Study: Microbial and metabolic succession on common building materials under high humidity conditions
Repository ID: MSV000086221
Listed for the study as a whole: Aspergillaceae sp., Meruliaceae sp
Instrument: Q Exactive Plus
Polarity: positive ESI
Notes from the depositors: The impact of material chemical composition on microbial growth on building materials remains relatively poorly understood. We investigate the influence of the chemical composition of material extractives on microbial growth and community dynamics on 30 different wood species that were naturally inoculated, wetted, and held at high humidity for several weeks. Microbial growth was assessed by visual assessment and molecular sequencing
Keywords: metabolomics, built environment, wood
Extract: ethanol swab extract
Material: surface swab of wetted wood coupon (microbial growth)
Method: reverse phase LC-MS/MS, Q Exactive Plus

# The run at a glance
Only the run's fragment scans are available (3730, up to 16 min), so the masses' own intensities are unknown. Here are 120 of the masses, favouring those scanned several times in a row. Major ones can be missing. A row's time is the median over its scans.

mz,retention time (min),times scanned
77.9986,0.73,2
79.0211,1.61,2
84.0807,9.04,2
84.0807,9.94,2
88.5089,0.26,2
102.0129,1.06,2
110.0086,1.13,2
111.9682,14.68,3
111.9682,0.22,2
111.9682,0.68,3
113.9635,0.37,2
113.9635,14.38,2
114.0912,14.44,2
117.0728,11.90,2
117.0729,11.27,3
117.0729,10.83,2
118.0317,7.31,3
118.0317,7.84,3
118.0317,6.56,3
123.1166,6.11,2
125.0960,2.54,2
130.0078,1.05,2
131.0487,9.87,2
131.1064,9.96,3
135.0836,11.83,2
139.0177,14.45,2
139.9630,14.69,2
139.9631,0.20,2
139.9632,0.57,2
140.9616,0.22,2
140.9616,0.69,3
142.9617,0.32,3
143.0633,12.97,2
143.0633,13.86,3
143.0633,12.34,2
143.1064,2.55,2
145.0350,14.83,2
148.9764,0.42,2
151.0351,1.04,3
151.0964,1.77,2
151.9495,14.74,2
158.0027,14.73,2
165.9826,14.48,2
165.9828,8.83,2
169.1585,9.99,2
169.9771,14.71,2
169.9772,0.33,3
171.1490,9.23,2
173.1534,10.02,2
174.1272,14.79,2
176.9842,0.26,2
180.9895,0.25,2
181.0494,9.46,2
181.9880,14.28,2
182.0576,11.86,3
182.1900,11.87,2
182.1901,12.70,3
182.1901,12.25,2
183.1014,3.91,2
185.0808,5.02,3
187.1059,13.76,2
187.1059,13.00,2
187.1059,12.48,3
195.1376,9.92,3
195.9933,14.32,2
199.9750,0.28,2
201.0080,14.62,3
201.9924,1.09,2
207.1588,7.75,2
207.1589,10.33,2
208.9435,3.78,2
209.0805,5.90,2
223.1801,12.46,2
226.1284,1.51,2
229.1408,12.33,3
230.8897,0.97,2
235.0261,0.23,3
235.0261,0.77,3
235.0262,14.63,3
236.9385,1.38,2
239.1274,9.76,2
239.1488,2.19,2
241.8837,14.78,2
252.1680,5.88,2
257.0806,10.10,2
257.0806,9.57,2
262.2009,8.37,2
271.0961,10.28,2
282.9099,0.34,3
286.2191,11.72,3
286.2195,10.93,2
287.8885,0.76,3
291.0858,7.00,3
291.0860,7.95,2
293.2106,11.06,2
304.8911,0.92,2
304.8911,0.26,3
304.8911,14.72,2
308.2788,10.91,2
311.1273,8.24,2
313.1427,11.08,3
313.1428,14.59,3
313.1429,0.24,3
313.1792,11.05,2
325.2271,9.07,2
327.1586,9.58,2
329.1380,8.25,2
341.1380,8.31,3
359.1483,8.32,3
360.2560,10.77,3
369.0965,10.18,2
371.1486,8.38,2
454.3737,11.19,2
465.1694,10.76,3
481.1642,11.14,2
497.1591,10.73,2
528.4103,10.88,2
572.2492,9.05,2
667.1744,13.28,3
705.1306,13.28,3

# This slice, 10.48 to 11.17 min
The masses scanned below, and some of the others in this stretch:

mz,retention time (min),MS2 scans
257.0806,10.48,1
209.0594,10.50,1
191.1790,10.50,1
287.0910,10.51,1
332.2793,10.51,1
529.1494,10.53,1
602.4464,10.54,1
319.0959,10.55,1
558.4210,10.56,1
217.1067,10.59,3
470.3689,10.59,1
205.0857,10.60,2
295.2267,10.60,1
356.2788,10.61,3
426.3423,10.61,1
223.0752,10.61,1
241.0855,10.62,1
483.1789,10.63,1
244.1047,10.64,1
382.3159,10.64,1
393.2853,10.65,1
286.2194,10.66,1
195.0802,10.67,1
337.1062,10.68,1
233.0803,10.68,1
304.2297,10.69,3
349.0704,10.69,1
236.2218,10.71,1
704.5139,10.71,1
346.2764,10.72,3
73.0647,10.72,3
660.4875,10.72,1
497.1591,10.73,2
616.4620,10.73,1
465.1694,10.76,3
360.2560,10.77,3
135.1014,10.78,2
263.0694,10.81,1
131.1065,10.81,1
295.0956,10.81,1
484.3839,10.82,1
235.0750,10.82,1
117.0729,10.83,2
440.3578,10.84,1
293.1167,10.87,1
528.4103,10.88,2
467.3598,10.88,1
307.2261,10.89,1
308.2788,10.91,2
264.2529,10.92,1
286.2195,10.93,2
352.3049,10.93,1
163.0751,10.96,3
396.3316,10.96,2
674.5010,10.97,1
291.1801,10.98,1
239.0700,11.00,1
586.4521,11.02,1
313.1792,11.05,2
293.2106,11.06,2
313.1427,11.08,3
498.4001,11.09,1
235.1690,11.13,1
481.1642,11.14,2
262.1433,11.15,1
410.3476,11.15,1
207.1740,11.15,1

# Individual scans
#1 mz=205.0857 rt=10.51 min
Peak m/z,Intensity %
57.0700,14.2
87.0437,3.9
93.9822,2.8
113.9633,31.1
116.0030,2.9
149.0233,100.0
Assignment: [M+H-H2O]+ of C12H14O4, probably Monobutyl phthalate, CCCCOC(=O)c1ccccc1C(=O)O. Confidence 0.73.
Peak assignments:
  57.0700: C4H9+ (*CCCC)
  149.0233: C8H5O3+ (*C(=O)c1ccccc1C(=O)O)
Candidates for C12H14O4 [M+H-H2O]+, with the chance of each:
  Monobutyl phthalate, CCCCOC(=O)c1ccccc1C(=O)O, p=0.73
  none of these, p=0.27

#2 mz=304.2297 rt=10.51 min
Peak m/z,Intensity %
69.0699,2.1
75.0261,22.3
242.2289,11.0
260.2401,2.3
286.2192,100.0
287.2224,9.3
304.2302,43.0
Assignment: Losses from the precursor: H2O to 286.2192. Formula candidates: C16H34NO2S+, score 0.56. If right, neutral C16H33NO2S, [M+H]+. Assuming C16H34NO2S+: fragments: 286.2192 C16H32NOS+, 75.0261 C3H7S+.

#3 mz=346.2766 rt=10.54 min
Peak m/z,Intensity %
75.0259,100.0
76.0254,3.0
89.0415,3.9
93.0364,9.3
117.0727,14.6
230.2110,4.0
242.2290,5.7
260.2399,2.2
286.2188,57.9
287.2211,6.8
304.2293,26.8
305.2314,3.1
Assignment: Losses from the precursor: C3H6 to 304.2293. Formula candidates: C19H40NO2S+, score 0.10.

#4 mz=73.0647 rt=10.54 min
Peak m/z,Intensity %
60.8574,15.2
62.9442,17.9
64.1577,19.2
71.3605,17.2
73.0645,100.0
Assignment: The ion is C4H9O+. This scan alone may not settle the call.

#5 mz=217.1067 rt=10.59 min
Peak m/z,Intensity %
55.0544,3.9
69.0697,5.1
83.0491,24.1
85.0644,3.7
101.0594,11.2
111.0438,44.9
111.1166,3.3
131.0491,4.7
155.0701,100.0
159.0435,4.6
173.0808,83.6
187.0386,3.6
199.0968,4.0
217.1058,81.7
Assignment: The ion is C10H17O5+. Confidence 0.99.
Peak assignments:
  69.0697: C5H9+ (loss of C5H8O5)
  83.0491: C5H7O+ (loss of C5H10O4)
  101.0594: C5H9O2+ (loss of C5H8O3)
  111.0438: C6H7O2+ (loss of C4H10O3)
  131.0491: C9H7O+
  155.0701: C8H11O3+ (loss of C2H6O2)
  173.0808: C8H13O4+ (loss of C2H4O)
  217.1058: precursor

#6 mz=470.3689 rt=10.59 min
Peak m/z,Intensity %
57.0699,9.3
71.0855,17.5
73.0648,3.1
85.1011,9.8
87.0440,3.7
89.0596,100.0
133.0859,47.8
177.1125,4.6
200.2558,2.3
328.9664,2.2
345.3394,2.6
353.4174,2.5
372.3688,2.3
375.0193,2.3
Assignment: [M+NH4]+ of C23H48O8; a weak lead is CCCCCCCCCOCCOCCOCCOCCOCCOCCOCCO or something close to it. Confidence 0.52. Likely class: Organooxygen compounds.
Peak assignments:
  57.0699: C4H9+
  71.0855: C5H11+
  85.1011: C6H13+
  89.0596: C4H9O2+
  133.0859: C6H13O3+
  177.1125: C8H17O4+
Candidates for C23H48O8 [M+NH4]+, with the chance of each:
  CCCCCCCCCOCCOCCOCCOCCOCCOCCOCCO, p=0.41
  CCC(C)CCCCCOCCOCCOCCOCCOCCOCCOCCO (in silico), p=0.03
  CC(C)CCCCCCOCCOCCOCCOCCOCCOCCOCCO (in silico), p=0.03
  none of these, p=0.53

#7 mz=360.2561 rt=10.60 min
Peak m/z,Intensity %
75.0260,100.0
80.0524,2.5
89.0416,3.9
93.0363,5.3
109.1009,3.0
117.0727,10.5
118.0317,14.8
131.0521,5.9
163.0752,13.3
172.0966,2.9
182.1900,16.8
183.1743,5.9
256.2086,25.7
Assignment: Tentative composition C19H38NO3S+. Another ion of the same compound would help confirm this. Confidence 0.64.
Peak assignments:
  75.0260: C3H7S+
  93.0363: C3H9OS+
  117.0727: C6H13S+
  118.0317: C4H8NOS+
  131.0521: C6H11OS+
  163.0752: C10H11O2+
  182.1900: C12H24N+ (loss of C7H14O3S)
  183.1743: C12H23O+ (loss of C7H15NO2S)
  256.2086: C15H30NS+ (loss of C4H8O3)

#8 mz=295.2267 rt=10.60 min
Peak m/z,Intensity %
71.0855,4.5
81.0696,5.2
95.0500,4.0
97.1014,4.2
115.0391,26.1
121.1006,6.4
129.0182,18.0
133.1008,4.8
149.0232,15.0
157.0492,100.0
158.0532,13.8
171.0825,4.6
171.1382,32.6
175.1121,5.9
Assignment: The ion is C18H31O3+. This scan alone may not settle the call. Some main peaks are unassigned, so the spectrum may be mixed.

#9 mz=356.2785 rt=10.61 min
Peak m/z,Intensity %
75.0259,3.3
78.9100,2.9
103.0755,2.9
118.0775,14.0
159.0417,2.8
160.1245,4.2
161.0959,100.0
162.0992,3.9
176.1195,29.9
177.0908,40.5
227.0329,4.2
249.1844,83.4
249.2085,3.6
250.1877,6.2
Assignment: Tentatively 1,4-bis(2-tert-butylperoxypropan-2-yl)benzene, CC(C)(C)OOC(C)(C)c1ccc(C(C)(C)OOC(C)(C)C)cc1 (C20H34O4, [M+NH4]+). Confidence 0.56.
Peak assignments:
  118.0775: C9H10+•
  161.0959: C11H13O+
  176.1195: C12H16O+•
  177.0908: C11H13O2+
Candidates for C20H34O4 [M+NH4]+, with the chance of each:
  1,4-bis(2-tert-butylperoxypropan-2-yl)benzene, CC(C)(C)OOC(C)(C)c1ccc(C(C)(C)OOC(C)(C)C)cc1, p=0.56
  none of these, p=0.44

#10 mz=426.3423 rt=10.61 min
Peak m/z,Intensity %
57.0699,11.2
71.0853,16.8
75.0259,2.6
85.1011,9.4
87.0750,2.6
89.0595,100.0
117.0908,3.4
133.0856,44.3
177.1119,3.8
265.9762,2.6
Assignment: [M+NH4]+ of C21H44O7; a weak lead is CCCCCCCCCOCCOCCOCCOCCOCCOCCO or something close to it. Confidence 0.51. Likely class: Organooxygen compounds.
Peak assignments:
  57.0699: C4H9+
  71.0853: C5H11+
  85.1011: C6H13+
  89.0595: C4H9O2+
  133.0856: C6H13O3+
Candidates for C21H44O7 [M+NH4]+, with the chance of each:
  CCCCCCCCCOCCOCCOCCOCCOCCOCCO, p=0.37
  CC(C)CCCCCCOCCOCCOCCOCCOCCOCCO (in silico), p=0.04
  none of these, p=0.59

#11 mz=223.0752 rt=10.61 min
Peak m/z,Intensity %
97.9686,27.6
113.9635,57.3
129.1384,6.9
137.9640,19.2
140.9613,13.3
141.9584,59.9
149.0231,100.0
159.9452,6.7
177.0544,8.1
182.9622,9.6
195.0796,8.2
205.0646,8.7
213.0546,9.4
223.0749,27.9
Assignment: C15H11O2+; most likely C15H10O2 as [M+H]+. No structure assigned. Some main peaks are unassigned, so the spectrum may be mixed.

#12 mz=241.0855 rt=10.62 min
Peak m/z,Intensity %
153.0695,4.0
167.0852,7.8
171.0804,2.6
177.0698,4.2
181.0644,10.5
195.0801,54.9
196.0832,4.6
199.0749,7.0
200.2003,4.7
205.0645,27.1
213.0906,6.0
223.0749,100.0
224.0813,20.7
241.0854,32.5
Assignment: C15H13O3+; most likely C15H12O3 as [M+H]+. No structure assigned. Confidence 0.97.
Peak assignments:
  153.0695: C12H9+ (loss of C3H4O3)
  167.0852: C13H11+ (loss of C2H2O3)
  177.0698: C14H9+ (loss of CH2O2 + H2O)
  181.0644: C13H9O+ (loss of C2H4O2)
  195.0801: C14H11O+ (loss of CH2O2)
  199.0749: C13H11O2+ (loss of C2H2O)
  205.0645: C15H9O+ (loss of 2 H2O)
  213.0906: C14H13O2+ (loss of CO)
  223.0749: C15H11O2+ (loss of H2O)
  241.0854: precursor
Candidates for C15H12O3 [M+H]+, with the chance of each:
  Xyloidone, CC1(C)C=CC2=C(O1)C(=O)c1ccccc1C2=O, p=0.27
  CC=CC1CC2=C(O1)C(=O)c1ccccc1C2=O, p=0.08
  CC1(C)C=CC2=C(O1)c1ccccc1C(=O)C2=O, p=0.05
  CC12CC3=C(CC1O2)C(=O)c1ccccc1C3=O, p=0.04
  C=C(C)C1(C)OC2=C1C(=O)c1ccccc1C2=O (in silico), p=0.03
  none of these, p=0.53

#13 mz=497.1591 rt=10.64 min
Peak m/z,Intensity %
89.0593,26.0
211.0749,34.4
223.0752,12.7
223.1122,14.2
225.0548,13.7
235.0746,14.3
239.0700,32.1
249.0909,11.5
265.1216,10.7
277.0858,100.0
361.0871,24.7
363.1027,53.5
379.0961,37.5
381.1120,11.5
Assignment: Tentative composition C30H25O7+. Confidence 0.79.
Peak assignments:
  211.0749: C14H11O2+
  223.0752: C15H11O2+
  223.1122: C16H15O+
  225.0548: C14H9O3+
  235.0746: C16H11O2+
  239.0700: C15H11O3+
  249.0909: C17H13O2+
  265.1216: C18H17O2+
  277.0858: C18H13O3+
  379.0961: C25H15O4+ (loss of C5H10O3)
  381.1120: C25H17O4+ (loss of C5H8O3)

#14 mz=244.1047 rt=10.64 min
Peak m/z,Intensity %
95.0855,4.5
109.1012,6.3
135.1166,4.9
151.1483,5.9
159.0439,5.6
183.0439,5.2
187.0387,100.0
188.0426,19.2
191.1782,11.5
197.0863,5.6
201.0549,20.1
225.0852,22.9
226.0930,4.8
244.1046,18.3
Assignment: Tentative composition C15H15O3+. What was isolated is the M+1 isotope of that ion. Confidence 0.50.

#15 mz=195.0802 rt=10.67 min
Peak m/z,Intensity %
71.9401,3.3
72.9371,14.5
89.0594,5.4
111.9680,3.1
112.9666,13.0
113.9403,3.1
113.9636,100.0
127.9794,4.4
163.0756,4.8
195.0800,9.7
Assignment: Tentative composition C14H11O+. May be an in-source fragment. Some main peaks are unassigned, so the spectrum may be mixed.

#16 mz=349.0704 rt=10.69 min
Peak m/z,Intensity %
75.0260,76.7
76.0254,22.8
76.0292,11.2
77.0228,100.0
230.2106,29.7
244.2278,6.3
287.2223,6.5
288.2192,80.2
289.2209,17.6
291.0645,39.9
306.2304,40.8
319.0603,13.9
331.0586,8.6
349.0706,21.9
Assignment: Tentative composition C20H13O6+. Another ion of the same compound would help confirm this. Some main peaks are unassigned, so the spectrum may be mixed.

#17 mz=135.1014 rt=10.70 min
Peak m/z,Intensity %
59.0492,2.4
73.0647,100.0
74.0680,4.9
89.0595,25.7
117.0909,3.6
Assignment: The ion is C6H15O3+. Confidence 1.00. Likely class: Organooxygen compounds.
Peak assignments:
  73.0647: C4H9O+ (loss of C2H6O2)
  89.0595: C4H9O2+ (loss of C2H6O)

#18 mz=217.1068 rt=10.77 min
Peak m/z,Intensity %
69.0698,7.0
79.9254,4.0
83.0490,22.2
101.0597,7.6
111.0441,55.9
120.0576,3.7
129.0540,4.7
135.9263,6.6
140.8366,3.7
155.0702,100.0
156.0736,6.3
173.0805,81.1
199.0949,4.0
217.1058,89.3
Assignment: The ion is C10H17O5+. Confidence 0.99.
Peak assignments:
  69.0698: C5H9+ (loss of C5H8O5)
  83.0490: C5H7O+ (loss of C5H10O4)
  101.0597: C5H9O2+ (loss of C5H8O3)
  111.0441: C6H7O2+ (loss of C4H10O3)
  129.0540: C6H9O3+ (loss of C4H8O2)
  155.0702: C8H11O3+ (loss of C2H6O2)
  173.0805: C8H13O4+ (loss of C2H4O)
  217.1058: precursor

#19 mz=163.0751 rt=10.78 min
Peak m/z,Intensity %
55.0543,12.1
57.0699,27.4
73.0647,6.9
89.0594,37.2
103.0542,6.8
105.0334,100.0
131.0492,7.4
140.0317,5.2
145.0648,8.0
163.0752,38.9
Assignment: The ion is C10H11O2+. Confidence 1.00.
Peak assignments:
  55.0543: C4H7+ (loss of C6H4O2)
  103.0542: C8H7+ (loss of C2H4O2)
  105.0334: C7H5O+ (loss of C3H6O)
  131.0492: C9H7O+ (loss of CH4O)
  145.0648: C10H9O+ (loss of H2O)
  163.0752: precursor

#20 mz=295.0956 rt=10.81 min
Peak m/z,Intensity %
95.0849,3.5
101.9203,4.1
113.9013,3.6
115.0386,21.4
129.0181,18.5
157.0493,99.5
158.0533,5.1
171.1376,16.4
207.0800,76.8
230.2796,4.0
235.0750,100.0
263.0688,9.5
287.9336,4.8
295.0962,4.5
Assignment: C18H15O4+; most likely C18H14O4 as [M+H]+. No structure assigned. Confidence 0.84.
Peak assignments:
  115.0386: C5H7O3+ (loss of C13H8O)
  129.0181: C5H5O4+ (loss of C13H10)
  157.0493: C7H9O4+ (loss of C11H6)
  207.0800: C15H11O+ (loss of C3H4O3)
  235.0750: C16H11O2+ (loss of C2H4O2)
  295.0962: precursor
Candidates for C18H14O4 [M+H]+, with the chance of each:
  methyl 2-(1,3-dioxo-2-phenylinden-2-yl)acetate, COC(=O)CC1(c2ccccc2)C(=O)c2ccccc2C1=O, p=0.17
  none of these, p=0.83

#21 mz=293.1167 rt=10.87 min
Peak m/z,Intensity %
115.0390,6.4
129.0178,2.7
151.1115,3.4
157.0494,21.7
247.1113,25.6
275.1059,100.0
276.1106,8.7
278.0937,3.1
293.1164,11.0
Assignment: C19H17O3+; most likely C19H16O3 as [M+H]+. No structure assigned. Confidence 0.74.
Peak assignments:
  115.0390: C5H7O3+ (loss of C14H10)
  247.1113: C18H15O+ (loss of CH2O2)
  275.1059: C19H15O2+ (loss of H2O)
  293.1164: precursor

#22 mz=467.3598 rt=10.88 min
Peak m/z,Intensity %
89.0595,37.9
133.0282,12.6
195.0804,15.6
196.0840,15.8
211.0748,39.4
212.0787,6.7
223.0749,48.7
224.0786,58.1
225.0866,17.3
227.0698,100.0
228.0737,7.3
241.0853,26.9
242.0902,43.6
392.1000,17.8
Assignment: By mass alone: 89.0595 C4H9O2+. Commonly read as 89.0595 (polyethylene glycol unit), though other structures fit. Formula candidates: C23H52N2O5P+, score 0.23.

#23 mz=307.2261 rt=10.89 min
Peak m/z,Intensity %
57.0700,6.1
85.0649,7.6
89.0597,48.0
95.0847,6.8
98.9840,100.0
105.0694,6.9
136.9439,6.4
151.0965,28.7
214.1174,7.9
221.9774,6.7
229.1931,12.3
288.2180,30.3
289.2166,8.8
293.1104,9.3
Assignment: Tentative composition C19H31O3+. Some main peaks are unassigned, so the spectrum may be mixed.

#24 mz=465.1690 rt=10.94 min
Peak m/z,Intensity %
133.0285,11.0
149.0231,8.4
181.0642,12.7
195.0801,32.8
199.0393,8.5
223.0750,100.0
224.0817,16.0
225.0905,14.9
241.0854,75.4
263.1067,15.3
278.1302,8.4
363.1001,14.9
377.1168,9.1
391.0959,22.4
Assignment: The ion is C30H25O5+. Confidence 0.95.
Peak assignments:
  133.0285: C8H5O2+
  149.0231: C8H5O3+
  181.0642: C13H9O+
  195.0801: C14H11O+
  199.0393: C12H7O3+
  223.0750: C15H11O2+
  225.0905: C15H13O2+
  241.0854: C15H13O3+
  263.1067: C18H15O2+
  363.1001: C25H15O3+ (loss of C5H10O2)
  377.1168: C26H17O3+ (loss of C4H8O2)
  391.0959: C26H15O4+ (loss of C4H10O)

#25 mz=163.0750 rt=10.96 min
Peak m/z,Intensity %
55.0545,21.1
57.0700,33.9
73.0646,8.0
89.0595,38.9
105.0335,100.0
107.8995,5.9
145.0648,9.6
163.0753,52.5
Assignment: The ion is C10H11O2+. Confidence 1.00.
Peak assignments:
  55.0545: C4H7+ (loss of C6H4O2)
  105.0335: C7H5O+ (loss of C3H6O)
  145.0648: C10H9O+ (loss of H2O)
  163.0753: precursor

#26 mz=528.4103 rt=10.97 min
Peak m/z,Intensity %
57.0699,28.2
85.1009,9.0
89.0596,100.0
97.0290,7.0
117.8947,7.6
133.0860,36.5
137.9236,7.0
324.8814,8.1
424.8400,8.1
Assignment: C26H58NO9+; most likely C26H54O9 as [M+NH4]+. No structure assigned. Confidence 0.95. Likely class: Organooxygen compounds.
Peak assignments:
  57.0699: C4H9+
  85.1009: C6H13+
  89.0596: C4H9O2+
  97.0290: C5H5O2+
  133.0860: C6H13O3+
Candidates for C26H54O9 [M+NH4]+, with the chance of each:
  CCCCCCCCCCOCCOCCOCCOCCOCCOCCOCCOCCO, p=0.51
  none of these, p=0.49

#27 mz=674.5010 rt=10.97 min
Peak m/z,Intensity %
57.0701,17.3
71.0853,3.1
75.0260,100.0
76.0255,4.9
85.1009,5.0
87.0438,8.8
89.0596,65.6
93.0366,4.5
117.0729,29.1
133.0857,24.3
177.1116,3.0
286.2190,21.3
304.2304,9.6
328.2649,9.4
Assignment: By mass alone: 133.0857 C6H13O3+, 89.0596 C4H9O2+, 87.0438 C4H7O2+, 85.1009 C6H13+, 57.0701 C4H9+. Commonly read as 133.0857 (polyethylene glycol unit), 89.0596 (polyethylene glycol unit), though other structures fit.

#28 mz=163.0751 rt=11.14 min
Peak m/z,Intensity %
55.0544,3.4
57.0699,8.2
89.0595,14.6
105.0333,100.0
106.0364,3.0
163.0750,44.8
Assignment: The ion is C10H11O2+. May be an in-source fragment. Confidence 1.00.
Peak assignments:
  105.0333: C7H5O+ (loss of C3H6O)
  163.0750: precursor

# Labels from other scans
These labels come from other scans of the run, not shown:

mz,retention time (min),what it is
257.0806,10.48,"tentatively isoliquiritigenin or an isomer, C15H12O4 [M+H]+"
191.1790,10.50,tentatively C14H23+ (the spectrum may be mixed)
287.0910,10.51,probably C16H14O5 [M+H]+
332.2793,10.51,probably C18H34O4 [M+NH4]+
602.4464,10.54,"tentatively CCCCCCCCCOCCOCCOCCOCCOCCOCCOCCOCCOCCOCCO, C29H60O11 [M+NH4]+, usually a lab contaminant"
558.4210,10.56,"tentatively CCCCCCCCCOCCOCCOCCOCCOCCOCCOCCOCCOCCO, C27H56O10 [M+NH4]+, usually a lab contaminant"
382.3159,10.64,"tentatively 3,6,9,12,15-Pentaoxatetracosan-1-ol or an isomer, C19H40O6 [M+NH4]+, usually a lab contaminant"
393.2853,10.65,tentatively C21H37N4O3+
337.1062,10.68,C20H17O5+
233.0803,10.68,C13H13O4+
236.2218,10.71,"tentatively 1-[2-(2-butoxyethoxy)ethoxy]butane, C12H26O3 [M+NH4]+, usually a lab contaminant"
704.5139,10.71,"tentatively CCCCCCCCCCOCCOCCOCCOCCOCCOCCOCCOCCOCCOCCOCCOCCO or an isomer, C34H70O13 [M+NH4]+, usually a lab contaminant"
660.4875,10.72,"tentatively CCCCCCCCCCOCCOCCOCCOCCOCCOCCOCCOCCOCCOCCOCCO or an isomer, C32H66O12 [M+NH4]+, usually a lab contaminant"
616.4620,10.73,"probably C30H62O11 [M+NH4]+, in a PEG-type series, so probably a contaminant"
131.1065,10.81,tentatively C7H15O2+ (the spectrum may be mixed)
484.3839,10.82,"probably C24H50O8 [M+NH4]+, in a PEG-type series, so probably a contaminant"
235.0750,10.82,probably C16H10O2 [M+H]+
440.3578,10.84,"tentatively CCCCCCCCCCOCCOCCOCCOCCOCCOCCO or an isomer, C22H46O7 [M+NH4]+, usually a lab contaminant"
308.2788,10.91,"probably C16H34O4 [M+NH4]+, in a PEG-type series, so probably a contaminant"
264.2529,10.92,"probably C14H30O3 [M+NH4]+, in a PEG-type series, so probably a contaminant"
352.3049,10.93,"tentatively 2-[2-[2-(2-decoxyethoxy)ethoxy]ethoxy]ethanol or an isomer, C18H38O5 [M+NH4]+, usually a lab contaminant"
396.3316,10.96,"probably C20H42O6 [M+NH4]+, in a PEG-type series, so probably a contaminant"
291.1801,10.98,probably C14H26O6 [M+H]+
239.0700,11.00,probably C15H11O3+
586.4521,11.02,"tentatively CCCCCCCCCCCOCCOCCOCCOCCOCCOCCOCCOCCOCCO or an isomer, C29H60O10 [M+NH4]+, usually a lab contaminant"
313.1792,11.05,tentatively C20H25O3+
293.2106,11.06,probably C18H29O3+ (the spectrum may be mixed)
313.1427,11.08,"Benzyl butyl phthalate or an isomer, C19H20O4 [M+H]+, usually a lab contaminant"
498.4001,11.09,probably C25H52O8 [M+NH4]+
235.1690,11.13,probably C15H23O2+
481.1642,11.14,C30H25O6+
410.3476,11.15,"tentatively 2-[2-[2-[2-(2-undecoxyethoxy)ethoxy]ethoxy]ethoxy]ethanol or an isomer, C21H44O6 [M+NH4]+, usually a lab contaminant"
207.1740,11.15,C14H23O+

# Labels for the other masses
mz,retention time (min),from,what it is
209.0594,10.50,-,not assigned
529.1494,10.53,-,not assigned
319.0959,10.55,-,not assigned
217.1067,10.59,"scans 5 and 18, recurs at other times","C10H17O5+ (perhaps background, or a peak's tail)"
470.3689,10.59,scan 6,"tentatively CCCCCCCCCOCCOCCOCCOCCOCCOCCOCCO or an isomer, C23H48O8 [M+NH4]+, usually a lab contaminant"
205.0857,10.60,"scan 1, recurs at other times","likely Monobutyl phthalate, C12H14O4 [M+H-H2O]+, usually a lab contaminant (perhaps background, or a peak's tail)"
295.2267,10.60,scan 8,probably C18H31O3+ (the spectrum may be mixed)
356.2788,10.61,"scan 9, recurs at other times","tentatively 1,4-bis(2-tert-butylperoxypropan-2-yl)benzene, C20H34O4 [M+NH4]+, usually a lab contaminant (perhaps background, or a peak's tail)"
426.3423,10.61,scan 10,"tentatively CCCCCCCCCOCCOCCOCCOCCOCCOCCO or an isomer, C21H44O7 [M+NH4]+, usually a lab contaminant"
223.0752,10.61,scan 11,probably C15H10O2 [M+H]+ (the spectrum may be mixed)
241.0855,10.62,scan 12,probably C15H12O3 [M+H]+
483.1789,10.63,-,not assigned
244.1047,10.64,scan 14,perhaps an isotope peak of C15H15O3+
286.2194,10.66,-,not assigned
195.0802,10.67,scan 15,tentatively C14H11O+ (the spectrum may be mixed)
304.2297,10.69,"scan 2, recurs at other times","not assigned (perhaps background, or a peak's tail)"
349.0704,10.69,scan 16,tentatively C20H13O6+ (the spectrum may be mixed)
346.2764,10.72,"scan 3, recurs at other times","not assigned (perhaps background, or a peak's tail)"
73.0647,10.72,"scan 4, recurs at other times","probably C4H9O+ (perhaps background, or a peak's tail)"
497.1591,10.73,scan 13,tentatively C30H25O7+
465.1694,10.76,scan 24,C30H25O5+
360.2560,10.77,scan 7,tentatively C19H38NO3S+
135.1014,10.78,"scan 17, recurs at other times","C6H15O3+ (perhaps background, or a peak's tail)"
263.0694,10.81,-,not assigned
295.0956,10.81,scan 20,probably C18H14O4 [M+H]+
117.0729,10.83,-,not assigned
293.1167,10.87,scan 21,probably C19H16O3 [M+H]+
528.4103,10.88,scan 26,"probably C26H54O9 [M+NH4]+, in a PEG-type series, so probably a contaminant"
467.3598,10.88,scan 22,not assigned
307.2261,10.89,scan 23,tentatively C19H31O3+ (the spectrum may be mixed)
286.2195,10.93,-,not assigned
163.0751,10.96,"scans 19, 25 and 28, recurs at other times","C10H11O2+ (perhaps background, or a peak's tail)"
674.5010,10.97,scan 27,not assigned
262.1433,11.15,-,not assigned